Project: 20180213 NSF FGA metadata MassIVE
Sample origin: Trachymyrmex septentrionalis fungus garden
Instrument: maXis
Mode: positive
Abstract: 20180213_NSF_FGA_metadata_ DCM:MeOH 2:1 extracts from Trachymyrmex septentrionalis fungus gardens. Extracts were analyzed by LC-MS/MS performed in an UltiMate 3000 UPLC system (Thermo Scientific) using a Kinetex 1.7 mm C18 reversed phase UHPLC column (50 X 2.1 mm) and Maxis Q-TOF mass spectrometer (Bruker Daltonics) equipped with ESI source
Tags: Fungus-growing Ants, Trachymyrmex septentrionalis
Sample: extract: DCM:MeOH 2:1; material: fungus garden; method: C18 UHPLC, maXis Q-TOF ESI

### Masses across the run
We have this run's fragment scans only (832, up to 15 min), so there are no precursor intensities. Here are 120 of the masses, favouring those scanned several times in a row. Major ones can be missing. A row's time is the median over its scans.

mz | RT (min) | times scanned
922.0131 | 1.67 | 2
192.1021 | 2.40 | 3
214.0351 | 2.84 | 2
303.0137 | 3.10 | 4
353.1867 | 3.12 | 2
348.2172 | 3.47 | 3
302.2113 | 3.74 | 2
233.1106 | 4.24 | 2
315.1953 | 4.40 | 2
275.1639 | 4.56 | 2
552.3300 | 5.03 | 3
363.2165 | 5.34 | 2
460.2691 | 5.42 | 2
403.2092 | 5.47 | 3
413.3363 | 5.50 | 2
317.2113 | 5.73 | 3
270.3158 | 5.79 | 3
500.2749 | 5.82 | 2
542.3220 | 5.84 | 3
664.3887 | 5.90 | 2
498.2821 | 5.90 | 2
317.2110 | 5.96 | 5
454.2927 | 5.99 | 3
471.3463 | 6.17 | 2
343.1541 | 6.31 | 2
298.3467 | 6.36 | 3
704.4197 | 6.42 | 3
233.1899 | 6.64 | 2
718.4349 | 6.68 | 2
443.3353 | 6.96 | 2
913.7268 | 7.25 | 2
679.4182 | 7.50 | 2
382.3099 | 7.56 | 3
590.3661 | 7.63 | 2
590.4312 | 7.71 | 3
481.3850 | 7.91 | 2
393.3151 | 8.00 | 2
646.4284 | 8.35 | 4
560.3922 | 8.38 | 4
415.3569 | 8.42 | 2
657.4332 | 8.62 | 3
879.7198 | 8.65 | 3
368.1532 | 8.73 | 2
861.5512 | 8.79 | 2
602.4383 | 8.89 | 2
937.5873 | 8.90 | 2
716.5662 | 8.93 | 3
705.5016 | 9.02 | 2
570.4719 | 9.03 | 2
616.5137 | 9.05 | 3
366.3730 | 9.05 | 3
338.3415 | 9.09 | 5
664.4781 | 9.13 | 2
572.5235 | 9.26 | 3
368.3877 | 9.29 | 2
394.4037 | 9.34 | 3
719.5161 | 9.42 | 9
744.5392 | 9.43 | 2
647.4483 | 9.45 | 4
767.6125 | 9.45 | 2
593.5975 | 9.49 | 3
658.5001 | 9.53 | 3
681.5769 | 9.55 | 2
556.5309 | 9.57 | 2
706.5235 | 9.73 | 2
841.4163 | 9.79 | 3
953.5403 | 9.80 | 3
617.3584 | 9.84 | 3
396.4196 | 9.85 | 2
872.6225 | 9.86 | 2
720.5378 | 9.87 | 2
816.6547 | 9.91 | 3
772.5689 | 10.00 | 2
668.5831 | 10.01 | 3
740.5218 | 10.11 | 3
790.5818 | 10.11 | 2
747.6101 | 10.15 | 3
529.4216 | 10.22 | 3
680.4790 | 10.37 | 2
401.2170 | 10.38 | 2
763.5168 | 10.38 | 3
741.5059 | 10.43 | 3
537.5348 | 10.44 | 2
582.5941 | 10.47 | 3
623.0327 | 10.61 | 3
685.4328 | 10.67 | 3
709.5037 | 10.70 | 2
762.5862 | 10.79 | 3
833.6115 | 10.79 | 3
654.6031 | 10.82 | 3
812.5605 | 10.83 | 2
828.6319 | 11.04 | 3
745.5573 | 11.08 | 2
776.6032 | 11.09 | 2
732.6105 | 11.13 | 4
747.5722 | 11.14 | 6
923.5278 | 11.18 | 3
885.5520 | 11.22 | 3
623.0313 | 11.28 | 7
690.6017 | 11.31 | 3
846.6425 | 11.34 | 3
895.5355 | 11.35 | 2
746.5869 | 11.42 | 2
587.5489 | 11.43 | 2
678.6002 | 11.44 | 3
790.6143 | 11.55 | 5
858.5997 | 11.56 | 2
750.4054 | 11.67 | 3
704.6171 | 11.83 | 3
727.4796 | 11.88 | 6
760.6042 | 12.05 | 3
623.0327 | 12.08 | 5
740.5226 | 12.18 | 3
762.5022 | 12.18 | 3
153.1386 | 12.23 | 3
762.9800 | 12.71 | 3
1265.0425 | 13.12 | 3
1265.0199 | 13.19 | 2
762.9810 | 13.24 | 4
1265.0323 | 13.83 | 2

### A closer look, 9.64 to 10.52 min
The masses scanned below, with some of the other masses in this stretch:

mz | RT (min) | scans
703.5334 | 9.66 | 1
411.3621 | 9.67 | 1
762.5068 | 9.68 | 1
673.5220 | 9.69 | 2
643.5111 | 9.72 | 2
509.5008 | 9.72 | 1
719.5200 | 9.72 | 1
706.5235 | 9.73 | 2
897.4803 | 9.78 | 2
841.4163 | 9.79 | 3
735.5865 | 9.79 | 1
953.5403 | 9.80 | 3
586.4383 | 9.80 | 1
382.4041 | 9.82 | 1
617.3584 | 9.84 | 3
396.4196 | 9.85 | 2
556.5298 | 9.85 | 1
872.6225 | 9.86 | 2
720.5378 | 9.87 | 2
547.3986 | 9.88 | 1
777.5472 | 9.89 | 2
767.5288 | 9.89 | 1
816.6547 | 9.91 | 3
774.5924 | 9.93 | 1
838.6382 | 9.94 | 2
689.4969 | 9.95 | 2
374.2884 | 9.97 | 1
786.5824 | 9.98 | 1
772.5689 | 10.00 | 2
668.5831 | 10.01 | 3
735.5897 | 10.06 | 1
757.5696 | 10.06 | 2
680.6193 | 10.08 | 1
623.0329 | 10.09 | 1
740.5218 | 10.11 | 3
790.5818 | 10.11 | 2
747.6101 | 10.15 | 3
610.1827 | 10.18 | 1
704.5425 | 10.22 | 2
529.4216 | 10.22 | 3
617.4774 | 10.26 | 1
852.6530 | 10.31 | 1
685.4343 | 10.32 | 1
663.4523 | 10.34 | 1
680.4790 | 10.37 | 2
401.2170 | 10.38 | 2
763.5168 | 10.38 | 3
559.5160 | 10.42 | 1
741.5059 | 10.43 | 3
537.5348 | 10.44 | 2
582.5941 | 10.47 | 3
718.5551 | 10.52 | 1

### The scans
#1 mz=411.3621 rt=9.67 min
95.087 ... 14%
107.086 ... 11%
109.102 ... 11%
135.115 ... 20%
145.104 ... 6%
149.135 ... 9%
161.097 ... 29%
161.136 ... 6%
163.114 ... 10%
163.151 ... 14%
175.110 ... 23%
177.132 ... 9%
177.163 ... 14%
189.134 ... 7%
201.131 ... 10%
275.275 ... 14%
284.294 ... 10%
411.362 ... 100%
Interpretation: Ion formula probably C29H47O+.

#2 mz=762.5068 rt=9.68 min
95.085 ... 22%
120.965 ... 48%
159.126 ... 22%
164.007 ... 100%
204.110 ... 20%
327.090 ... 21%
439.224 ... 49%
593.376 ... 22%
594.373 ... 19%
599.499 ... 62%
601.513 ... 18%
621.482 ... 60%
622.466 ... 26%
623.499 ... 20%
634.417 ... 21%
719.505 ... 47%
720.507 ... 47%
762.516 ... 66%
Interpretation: [M+H]+ of PE 38:7, C43H72NO8P (rule-based lipid annotation).
Peaks: m/z 719.505 C42H72O7P+ (HNCO lost); m/z 634.417 C36H61NO6P+; m/z 439.224 C23H36O6P+; m/z 95.085 C7H11+

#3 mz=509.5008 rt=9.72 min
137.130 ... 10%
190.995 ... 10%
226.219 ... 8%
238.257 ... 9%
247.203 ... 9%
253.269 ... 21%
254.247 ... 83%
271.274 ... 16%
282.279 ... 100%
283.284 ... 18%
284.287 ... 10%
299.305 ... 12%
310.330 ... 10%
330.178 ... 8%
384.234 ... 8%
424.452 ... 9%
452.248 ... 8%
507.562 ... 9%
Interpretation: Ion C32H65N2O2+, likely [M+H]+ of C32H64N2O2; structure open. Likely class: Fatty Acyls. This scan alone may not settle the call.
Chance of each structure for C32H64N2O2 [M+H]+: N-[2-(tetradecanoylamino)ethyl]hexadecanamide, CCCCCCCCCCCCCCCC(=O)NCCNC(=O)CCCCCCCCCCCCC 45%; none of these 55%
Peaks: m/z 424.452 C28H58NO+ (C4H7NO lost); m/z 299.305 C18H39N2O+; m/z 282.279 C18H36NO+; m/z 271.274 C16H35N2O+; m/z 254.247 C16H32NO+

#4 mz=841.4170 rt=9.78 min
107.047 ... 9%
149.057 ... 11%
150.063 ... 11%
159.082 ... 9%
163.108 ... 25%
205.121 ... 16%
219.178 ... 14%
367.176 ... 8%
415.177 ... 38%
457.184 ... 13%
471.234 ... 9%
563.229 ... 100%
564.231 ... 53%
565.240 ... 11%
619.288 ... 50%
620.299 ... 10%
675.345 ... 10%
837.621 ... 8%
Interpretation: Tentatively CC(C)(C)c1cc(CCC(=O)OCC(COC(=O)CCc2ccc(O)cc2)(COC(=O)CCc2ccc(O)cc2)COC(=O)CCc2ccc(O)cc2)cc(C(C)(C)C)c1O (C49H60O12, [M+H]+). Likely class: Carboxylic acids and derivatives.
Chance of each structure for C49H60O12 [M+H]+: CC(C)(C)c1cc(CCC(=O)OCC(COC(=O)CCc2ccc(O)cc2)(COC(=O)CCc2ccc(O)cc2)COC(=O)CCc2ccc(O)cc2)cc(C(C)(C)C)c1O 61%; none of these 39%
Peaks: m/z 675.345 C47H47O4+; m/z 619.288 C36H43O9+; m/z 565.240 C32H37O9+; m/z 563.229 C32H35O9+; m/z 457.184 C25H29O8+; m/z 367.176 C19H27O7+; m/z 205.121 C13H17O2+

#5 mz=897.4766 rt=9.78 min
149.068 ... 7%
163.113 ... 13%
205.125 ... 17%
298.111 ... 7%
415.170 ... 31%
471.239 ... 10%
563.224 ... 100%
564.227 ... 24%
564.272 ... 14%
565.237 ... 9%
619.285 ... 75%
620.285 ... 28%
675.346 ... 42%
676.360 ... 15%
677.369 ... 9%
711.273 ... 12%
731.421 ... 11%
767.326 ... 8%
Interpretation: Ion formula probably C53H69O12+.
Chance of each structure for C53H68O12 [M+H]+: CC(C)(C)c1cc(CCC(=O)OCC(COC(=O)CCc2ccc(O)cc2)(COC(=O)CCc2ccc(O)cc2)COC(=O)CCc2cc(C(C)(C)C)c(O)c(C(C)(C)C)c2)ccc1O (in silico) 14%; none of these 86%
Peaks: m/z 711.273 C41H43O11+; m/z 677.369 C40H53O9+; m/z 675.346 C40H51O9+; m/z 619.285 C36H43O9+; m/z 563.224 C32H35O9+; m/z 415.170 C30H23O2+

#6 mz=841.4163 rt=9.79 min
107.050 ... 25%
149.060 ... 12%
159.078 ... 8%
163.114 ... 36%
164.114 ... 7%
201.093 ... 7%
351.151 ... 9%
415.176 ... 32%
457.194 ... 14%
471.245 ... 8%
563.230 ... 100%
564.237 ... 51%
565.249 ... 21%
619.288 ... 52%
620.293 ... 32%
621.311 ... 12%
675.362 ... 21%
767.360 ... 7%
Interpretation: Tentatively CC(C)(C)c1cc(CCC(=O)OCC(COC(=O)CCc2ccc(O)cc2)(COC(=O)CCc2ccc(O)cc2)COC(=O)CCc2ccc(O)cc2)cc(C(C)(C)C)c1O (C49H60O12, [M+H]+). Likely class: Carboxylic acids and derivatives.
Chance of each structure for C49H60O12 [M+H]+: CC(C)(C)c1cc(CCC(=O)OCC(COC(=O)CCc2ccc(O)cc2)(COC(=O)CCc2ccc(O)cc2)COC(=O)CCc2ccc(O)cc2)cc(C(C)(C)C)c1O 59%; none of these 41%
Peaks: m/z 675.362 C44H51O6+; m/z 619.288 C36H43O9+; m/z 563.230 C32H35O9+; m/z 471.245 C20H39O12+; m/z 457.194 C36H25+; m/z 415.176 C23H27O7+; m/z 149.060 C9H9O2+; m/z 107.050 C7H7O+

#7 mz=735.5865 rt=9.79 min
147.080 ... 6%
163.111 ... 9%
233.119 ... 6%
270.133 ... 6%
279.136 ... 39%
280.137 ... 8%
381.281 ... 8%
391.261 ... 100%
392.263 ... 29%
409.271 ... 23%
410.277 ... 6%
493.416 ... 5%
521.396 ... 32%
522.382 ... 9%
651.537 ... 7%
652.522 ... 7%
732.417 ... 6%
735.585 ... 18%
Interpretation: Ion formula probably C43H79N2O7+.
Chance of each structure for C43H78N2O7 [M+H]+: CCCCC=CCC=CC(CCCCCCC(=O)NCC(=O)NC(CO)C(=O)O)OC(=O)CCCCCCCCCCCCCCCCCCCC 10%; none of these 90%
Peaks: m/z 735.585 precursor; m/z 522.382 C30H52NO6+; m/z 521.396 C30H53N2O5+; m/z 493.416 C26H57N2O6+; m/z 409.271 C22H37N2O5+; m/z 279.136 C19H19O2+; m/z 270.133 C13H20NO5+; m/z 233.119 C14H17O3+; m/z 163.111 C11H15O+; m/z 147.080 C10H11O+

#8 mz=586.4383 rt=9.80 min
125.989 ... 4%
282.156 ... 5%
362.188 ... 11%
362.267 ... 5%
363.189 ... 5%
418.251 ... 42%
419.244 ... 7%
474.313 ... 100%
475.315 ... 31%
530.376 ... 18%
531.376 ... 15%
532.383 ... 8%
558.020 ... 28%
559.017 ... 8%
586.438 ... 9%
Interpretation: Ion C36H61NO3P+, likely [M+H]+ of C36H60NO3P; structure open. Likely class: Benzene and substituted derivatives. This scan alone may not settle the call.
Chance of each structure for C36H60NO3P [M+H]+: CCCCN(CCCC)P(=O)(Oc1ccc(C(C)(C)C)cc1C(C)(C)C)Oc1ccc(C(C)(C)C)cc1C(C)(C)C (in silico) 9%; CC(C)(C)c1cc(C(C)(C)C)c(OP(N)(=O)Oc2c(C(C)(C)C)cc(C(C)(C)C)cc2C(C)(C)C)c(C(C)(C)C)c1 (in silico) 3%; none of these 88%
Peaks: m/z 586.438 precursor; m/z 530.376 C32H53NO3P+ (C4H8 lost); m/z 474.313 C28H45NO3P+; m/z 418.251 C24H37NO3P+; m/z 362.188 C20H29NO3P+

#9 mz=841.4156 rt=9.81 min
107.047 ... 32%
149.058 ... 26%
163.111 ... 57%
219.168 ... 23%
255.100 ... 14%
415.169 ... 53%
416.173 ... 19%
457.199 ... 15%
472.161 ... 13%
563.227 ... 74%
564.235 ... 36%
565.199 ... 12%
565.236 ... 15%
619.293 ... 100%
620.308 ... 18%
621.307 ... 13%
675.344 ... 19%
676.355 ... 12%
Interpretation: Ion formula probably C49H61O12+.
Chance of each structure for C49H60O12 [M+H]+: CC(C)(C)c1cc(CCC(=O)OCC(COC(=O)CCc2ccc(O)cc2)(COC(=O)CCc2ccc(O)cc2)COC(=O)CCc2ccc(O)cc2)cc(C(C)(C)C)c1O 14%; none of these 86%
Peaks: m/z 675.344 C47H47O4+; m/z 621.307 C36H45O9+; m/z 619.293 C36H43O9+; m/z 563.227 C32H35O9+; m/z 457.199 C29H29O5+; m/z 415.169 C30H23O2+; m/z 255.100 C16H15O3+; m/z 163.111 C11H15O+

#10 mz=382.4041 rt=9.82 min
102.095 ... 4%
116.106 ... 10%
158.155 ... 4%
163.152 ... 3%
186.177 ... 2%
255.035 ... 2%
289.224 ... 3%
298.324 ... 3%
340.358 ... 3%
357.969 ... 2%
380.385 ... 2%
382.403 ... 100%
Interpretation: Ion formula probably C25H52NO+.

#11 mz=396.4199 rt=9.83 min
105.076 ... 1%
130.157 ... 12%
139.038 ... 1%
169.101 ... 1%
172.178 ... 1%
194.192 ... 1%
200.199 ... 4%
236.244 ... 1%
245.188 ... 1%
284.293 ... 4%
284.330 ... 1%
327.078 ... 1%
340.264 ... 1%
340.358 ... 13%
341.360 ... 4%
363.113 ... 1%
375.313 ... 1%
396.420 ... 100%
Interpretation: Ion formula probably C26H54NO+. This scan alone may not settle the call.
Chance of each structure for C26H53NO [M+H]+: N,N-dibutyloctadecanamide, CCCCCCCCCCCCCCCCCC(=O)N(CCCC)CCCC 27%; none of these 73%
Peaks: m/z 396.420 precursor; m/z 340.358 C22H46NO+ (C4H8 lost); m/z 284.330 C19H42N+; m/z 284.293 C18H38NO+; m/z 200.199 C12H26NO+

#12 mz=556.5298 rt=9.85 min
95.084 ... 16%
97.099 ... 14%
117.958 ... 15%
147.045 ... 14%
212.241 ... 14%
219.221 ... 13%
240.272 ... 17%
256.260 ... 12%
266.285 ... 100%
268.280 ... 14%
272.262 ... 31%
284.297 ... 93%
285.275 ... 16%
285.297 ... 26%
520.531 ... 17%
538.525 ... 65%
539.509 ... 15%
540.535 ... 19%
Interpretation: Ion C34H70NO4+, likely [M+H]+ of C34H69NO4; structure open.

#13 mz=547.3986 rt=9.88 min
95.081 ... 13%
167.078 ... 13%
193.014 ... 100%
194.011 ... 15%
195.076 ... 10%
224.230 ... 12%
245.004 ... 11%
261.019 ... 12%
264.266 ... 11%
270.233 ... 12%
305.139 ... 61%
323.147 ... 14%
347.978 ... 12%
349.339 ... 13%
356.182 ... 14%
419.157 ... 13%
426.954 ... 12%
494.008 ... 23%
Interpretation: Ion C33H55O6+, likely [M+H]+ of C33H54O6; structure open. Likely class: Benzene and substituted derivatives.
Peaks: m/z 323.147 C17H23O6+; m/z 305.139 C17H21O5+; m/z 193.014 C9H5O5+

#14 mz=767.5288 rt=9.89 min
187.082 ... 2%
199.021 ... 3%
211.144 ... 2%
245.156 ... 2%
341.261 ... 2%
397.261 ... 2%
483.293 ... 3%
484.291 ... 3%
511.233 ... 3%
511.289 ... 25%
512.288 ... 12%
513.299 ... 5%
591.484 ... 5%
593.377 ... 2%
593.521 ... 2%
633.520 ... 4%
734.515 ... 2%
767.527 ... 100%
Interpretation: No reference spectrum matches. No formula scored well.

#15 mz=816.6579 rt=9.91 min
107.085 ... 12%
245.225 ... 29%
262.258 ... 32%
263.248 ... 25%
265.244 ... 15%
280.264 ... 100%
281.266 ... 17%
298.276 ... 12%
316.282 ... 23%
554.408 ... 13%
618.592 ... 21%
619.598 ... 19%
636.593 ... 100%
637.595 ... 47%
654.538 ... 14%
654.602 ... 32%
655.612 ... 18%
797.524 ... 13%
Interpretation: Probably HexCer 40:1;O4, C46H89NO10, as [M+H]+.
Peaks: m/z 654.602 C40H80NO5+; m/z 636.593 C40H78NO4+; m/z 619.598 C41H79O3+; m/z 618.592 C44H76N+; m/z 316.282 C18H38NO3+; m/z 298.276 C18H36NO2+; m/z 280.264 C18H34NO+; m/z 245.225 C18H29+; m/z 107.085 C8H11+

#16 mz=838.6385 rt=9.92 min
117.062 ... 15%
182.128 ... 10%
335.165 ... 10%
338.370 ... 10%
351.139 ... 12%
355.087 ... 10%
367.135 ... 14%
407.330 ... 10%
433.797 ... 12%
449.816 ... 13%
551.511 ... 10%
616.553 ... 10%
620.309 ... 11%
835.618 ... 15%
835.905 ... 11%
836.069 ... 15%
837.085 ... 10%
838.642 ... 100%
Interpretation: Appears at about the same time as scan 15, and together they fit one molecule, C46H89NO10, as [M+H]+ there and [M+Na]+ here. So this ion is probably C46H89NNaO10+.

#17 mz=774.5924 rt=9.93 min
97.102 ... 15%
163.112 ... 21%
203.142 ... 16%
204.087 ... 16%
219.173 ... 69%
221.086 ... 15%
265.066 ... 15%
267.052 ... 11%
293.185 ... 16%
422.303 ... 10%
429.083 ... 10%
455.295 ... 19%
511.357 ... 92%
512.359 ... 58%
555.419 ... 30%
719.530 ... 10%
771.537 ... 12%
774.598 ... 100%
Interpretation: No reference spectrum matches. No formula scored well. Small ions: 163.112 C11H15O+, 97.102 C7H13+.

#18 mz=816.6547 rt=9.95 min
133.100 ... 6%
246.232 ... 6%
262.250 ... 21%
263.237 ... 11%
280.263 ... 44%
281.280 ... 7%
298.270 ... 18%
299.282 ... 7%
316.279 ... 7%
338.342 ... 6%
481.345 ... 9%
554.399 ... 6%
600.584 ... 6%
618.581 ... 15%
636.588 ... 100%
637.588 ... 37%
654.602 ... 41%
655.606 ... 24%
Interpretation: A weak lead: HexCer 40:1;O4, C46H89NO10, [M+H]+.
Peaks: m/z 655.606 C44H79O3+; m/z 654.602 C40H80NO5+; m/z 636.588 C40H78NO4+; m/z 618.581 C40H76NO3+; m/z 338.342 C22H44NO+; m/z 280.263 C18H34NO+; m/z 263.237 C18H31O+; m/z 133.100 C10H13+

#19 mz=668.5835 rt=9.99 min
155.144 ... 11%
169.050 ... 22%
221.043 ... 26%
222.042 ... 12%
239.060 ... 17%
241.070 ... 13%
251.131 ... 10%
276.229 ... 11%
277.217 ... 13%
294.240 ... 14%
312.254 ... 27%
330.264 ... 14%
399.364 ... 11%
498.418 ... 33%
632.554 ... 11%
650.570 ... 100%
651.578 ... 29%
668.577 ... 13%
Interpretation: Ion formula probably C40H78NO6+.
Peaks: m/z 668.577 precursor; m/z 650.570 C40H76NO5+ (H2O lost); m/z 498.418 C29H56NO5+; m/z 330.264 C18H36NO4+; m/z 312.254 C18H34NO3+; m/z 294.240 C18H32NO2+; m/z 277.217 C18H29O2+; m/z 169.050 C8H9O4+

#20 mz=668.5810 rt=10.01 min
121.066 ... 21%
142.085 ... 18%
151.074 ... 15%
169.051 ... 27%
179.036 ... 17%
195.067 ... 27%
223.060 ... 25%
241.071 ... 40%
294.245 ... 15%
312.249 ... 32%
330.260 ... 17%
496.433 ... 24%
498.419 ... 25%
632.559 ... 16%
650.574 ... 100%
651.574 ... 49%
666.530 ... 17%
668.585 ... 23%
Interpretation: Ion formula probably C40H78NO6+.

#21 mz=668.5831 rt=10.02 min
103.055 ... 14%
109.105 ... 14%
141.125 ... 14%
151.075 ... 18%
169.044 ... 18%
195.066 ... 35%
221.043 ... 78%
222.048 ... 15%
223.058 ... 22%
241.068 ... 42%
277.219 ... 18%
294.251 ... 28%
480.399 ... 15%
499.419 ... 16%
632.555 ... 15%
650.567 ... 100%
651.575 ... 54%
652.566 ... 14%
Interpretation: Ion formula probably C40H78NO6+.

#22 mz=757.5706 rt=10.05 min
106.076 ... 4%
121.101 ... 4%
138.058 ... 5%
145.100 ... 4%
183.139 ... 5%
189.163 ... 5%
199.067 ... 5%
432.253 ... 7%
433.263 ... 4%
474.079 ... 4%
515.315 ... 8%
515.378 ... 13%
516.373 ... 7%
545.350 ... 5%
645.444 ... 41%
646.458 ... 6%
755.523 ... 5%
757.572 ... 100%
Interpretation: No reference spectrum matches. No formula scored well. Small ions: 121.101 C9H13+.

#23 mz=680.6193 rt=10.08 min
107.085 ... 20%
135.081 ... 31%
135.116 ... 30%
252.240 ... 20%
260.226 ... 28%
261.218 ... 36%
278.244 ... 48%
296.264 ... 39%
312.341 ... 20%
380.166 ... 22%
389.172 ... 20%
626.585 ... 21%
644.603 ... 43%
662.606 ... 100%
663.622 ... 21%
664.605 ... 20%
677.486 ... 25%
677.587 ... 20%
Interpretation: Ion formula probably C42H82NO5+. Much of the strong signal is not assigned to this ion.

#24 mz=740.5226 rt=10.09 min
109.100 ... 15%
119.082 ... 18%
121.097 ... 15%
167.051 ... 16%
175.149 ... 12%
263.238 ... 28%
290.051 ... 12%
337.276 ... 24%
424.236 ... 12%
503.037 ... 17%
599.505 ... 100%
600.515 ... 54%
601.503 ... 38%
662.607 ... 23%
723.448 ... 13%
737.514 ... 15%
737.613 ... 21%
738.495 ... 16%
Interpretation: phosphatidylethanolamine; PE 36:4; C41H74NO8P; [M+H]+.
Peaks: m/z 599.505 C39H67O4+; m/z 263.238 C18H31O+; m/z 175.149 C13H19+; m/z 109.100 C8H13+

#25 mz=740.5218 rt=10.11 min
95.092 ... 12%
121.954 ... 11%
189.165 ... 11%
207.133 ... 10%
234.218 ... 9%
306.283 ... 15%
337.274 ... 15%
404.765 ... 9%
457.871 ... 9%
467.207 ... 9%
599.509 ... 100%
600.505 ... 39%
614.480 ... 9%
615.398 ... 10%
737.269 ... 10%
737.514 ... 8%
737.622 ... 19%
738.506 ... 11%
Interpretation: Fragments are those of a phosphatidylethanolamine. Mass fits PE 36:4, C41H74NO8P, as [M+H]+.
Peaks: m/z 615.398 C33H60O8P+; m/z 614.480 C38H64NO5+; m/z 600.505 C35H71NO4P+; m/z 337.274 C21H37O3+

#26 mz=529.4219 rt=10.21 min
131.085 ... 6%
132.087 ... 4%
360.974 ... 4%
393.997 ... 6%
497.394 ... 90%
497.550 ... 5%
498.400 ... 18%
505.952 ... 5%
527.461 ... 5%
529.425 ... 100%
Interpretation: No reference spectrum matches. No formula scored well. Precursor loses CH4O to 497.394. Small ions: 131.085 C10H11+.

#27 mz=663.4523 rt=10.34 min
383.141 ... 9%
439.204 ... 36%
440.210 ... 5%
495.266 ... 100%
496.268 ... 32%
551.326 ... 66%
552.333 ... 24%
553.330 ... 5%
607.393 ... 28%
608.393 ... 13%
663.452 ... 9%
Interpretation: Tris(2,4-di-tert-butylphenyl)phosphate, C42H63O4P, [M+H]+, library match (level 2). SMILES CC(C)(C)c1ccc(OP(=O)(Oc2ccc(C(C)(C)C)cc2C(C)(C)C)Oc2ccc(C(C)(C)C)cc2C(C)(C)C)c(C(C)(C)C)c1. Belongs to Organic phosphoric acids and derivatives.
Peaks: m/z 663.452 precursor; m/z 607.393 C38H56O4P+ (C4H8 lost); m/z 551.326 C34H48O4P+; m/z 495.266 C30H40O4P+; m/z 439.204 C26H32O4P+; m/z 383.141 C22H24O4P+

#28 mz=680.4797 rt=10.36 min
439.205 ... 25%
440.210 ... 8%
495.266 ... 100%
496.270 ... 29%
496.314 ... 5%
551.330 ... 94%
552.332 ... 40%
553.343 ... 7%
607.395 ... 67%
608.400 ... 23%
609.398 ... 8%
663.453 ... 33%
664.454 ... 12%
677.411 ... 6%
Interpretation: Appears at about the same time as scan 27, and the two masses fit one molecule, C42H63O4P, as [M+H]+ there and [M+NH4]+ here. Likely Tris(2,4-di-tert-butylphenyl)phosphate, CC(C)(C)c1ccc(OP(=O)(Oc2ccc(C(C)(C)C)cc2C(C)(C)C)Oc2ccc(C(C)(C)C)cc2C(C)(C)C)c(C(C)(C)C)c1 (C42H63O4P, [M+NH4]+). Likely class: Organic phosphoric acids and derivatives.
Chance of each structure for C42H63O4P [M+NH4]+: Tris(2,4-di-tert-butylphenyl)phosphate, CC(C)(C)c1ccc(OP(=O)(Oc2ccc(C(C)(C)C)cc2C(C)(C)C)Oc2ccc(C(C)(C)C)cc2C(C)(C)C)c(C(C)(C)C)c1 79%; none of these 21%
Peaks: m/z 663.453 C42H64O4P+ (NH3 lost); m/z 553.343 C34H50O4P+; m/z 551.330 C34H48O4P+; m/z 495.266 C30H40O4P+; m/z 439.205 C26H32O4P+

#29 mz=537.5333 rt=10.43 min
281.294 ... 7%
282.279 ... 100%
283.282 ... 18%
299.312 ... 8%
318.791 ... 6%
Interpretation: Ion formula probably C34H69N2O2+. This scan alone may not settle the call.
Chance of each structure for C34H68N2O2 [M+H]+: N-[2-(hexadecanoylamino)ethyl]hexadecanamide, CCCCCCCCCCCCCCCC(=O)NCCNC(=O)CCCCCCCCCCCCCCC 28%; 2-hexyl-N-[2-(2-hexyldecanoylamino)ethyl]decanamide, CCCCCCCCC(CCCCCC)C(=O)NCCNC(=O)C(CCCCCC)CCCCCCCC 3%; none of these 69%
Peaks: m/z 282.279 C18H36NO+; m/z 281.294 C18H37N2+

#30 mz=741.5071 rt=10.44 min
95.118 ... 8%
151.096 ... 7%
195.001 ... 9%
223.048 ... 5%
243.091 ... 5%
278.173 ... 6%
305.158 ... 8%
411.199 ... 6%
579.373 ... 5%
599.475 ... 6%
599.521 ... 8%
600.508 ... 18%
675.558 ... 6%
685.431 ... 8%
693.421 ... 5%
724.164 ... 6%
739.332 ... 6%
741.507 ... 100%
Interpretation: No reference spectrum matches. No formula scored well.

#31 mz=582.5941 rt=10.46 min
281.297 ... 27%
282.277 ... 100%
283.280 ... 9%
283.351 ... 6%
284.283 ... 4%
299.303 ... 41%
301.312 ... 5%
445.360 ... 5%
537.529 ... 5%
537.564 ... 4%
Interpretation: Tentatively N-[2-(hexadecanoylamino)ethyl]octadecanamide, CCCCCCCCCCCCCCCCCC(=O)NCCNC(=O)CCCCCCCCCCCCCCC or a related isomer (C36H72N2O2, [M+NH4]+).
Peaks: m/z 299.303 C18H39N2O+; m/z 282.277 C18H36NO+; m/z 281.297 C18H37N2+

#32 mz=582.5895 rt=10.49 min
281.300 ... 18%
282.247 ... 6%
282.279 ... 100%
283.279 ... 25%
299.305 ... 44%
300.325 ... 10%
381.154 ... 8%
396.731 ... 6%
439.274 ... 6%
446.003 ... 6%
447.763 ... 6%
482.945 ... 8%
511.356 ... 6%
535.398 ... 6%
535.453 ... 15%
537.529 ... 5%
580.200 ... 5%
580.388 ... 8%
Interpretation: Tentatively N-[2-(hexadecanoylamino)ethyl]octadecanamide, CCCCCCCCCCCCCCCCCC(=O)NCCNC(=O)CCCCCCCCCCCCCCC or a related isomer (C36H72N2O2, [M+NH4]+). This scan alone may not settle the call.
Peaks: m/z 300.325 C19H42NO+; m/z 299.305 C18H39N2O+; m/z 282.279 C18H36NO+

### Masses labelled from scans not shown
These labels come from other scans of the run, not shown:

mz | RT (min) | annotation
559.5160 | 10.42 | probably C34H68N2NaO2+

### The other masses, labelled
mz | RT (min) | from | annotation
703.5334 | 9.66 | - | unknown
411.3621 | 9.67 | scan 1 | tentatively C29H47O+
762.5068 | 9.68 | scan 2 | PE 38:7, C43H72NO8P [M+H]+
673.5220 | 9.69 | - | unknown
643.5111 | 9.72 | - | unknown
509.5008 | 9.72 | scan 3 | probably C32H64N2O2 [M+H]+
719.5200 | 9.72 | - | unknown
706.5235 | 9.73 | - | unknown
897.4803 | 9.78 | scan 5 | tentatively C53H69O12+
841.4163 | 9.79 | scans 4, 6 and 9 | tentatively CC(C)(C)c1cc(CCC(=O)OCC(COC(=O)CCc2ccc(O)cc2)(COC(=O)CCc2ccc(O)cc2)COC(=O)CCc2ccc(O)cc2)cc(C(C)(C)C)c1O, C49H60O12 [M+H]+, usually a lab contaminant
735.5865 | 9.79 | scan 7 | tentatively C43H79N2O7+
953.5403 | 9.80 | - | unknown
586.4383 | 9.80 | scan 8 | probably C36H60NO3P [M+H]+
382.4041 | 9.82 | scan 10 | tentatively C25H52NO+
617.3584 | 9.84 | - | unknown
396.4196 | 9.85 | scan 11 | tentatively C26H54NO+
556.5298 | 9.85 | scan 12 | probably C34H69NO4 [M+H]+
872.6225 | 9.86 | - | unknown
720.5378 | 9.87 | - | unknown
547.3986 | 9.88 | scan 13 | probably C33H54O6 [M+H]+
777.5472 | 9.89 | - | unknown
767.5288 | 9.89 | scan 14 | unknown
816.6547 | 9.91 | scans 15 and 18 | likely HexCer 40:1;O4, C46H89NO10 [M+H]+
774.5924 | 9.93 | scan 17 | unknown
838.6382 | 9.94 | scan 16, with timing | probably [M+Na]+ of the molecule that gives 816.6547 (likely HexCer 40:1;O4)
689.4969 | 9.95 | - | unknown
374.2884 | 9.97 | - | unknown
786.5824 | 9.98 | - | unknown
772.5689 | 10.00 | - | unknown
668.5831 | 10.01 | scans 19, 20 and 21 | tentatively C40H78NO6+
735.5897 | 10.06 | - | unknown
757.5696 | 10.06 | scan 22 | unknown
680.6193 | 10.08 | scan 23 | tentatively C42H82NO5+ (the spectrum may be mixed)
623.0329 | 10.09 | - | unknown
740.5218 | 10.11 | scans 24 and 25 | PE 36:4, C41H74NO8P [M+H]+
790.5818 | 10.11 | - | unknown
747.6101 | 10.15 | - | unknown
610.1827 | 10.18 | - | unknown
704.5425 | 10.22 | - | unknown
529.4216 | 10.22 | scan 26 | unknown
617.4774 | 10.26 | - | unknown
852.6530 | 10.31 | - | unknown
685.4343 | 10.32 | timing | probably [M+Na]+ of the molecule that gives 663.4523 (putatively Tris(2,4-di-tert-butylphenyl)phosphate), usually a lab contaminant
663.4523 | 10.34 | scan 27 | putatively Tris(2,4-di-tert-butylphenyl)phosphate, C42H63O4P [M+H]+, usually a lab contaminant
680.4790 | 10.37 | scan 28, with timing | probably [M+NH4]+ of the molecule that gives 663.4523 (putatively Tris(2,4-di-tert-butylphenyl)phosphate), usually a lab contaminant
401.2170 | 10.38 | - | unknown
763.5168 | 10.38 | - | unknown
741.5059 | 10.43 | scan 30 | unknown
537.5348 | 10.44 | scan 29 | tentatively C34H69N2O2+
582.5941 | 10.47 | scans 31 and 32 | tentatively N-[2-(hexadecanoylamino)ethyl]octadecanamide or an isomer, C36H72N2O2 [M+NH4]+, usually a lab contaminant
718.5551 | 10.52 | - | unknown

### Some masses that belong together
- At 9.91 min, 2 masses probably come from one molecule, likely HexCer 40:1;O4 (C46H89NO10): 816.6547 [M+H]+ and 838.6382 [M+Na]+.
- At 10.34 min, 3 masses probably come from one molecule, putatively Tris(2,4-di-tert-butylphenyl)phosphate (C42H63O4P), usually a lab contaminant: 663.4523 [M+H]+, 685.4343 [M+Na]+ and 680.4790 [M+NH4]+.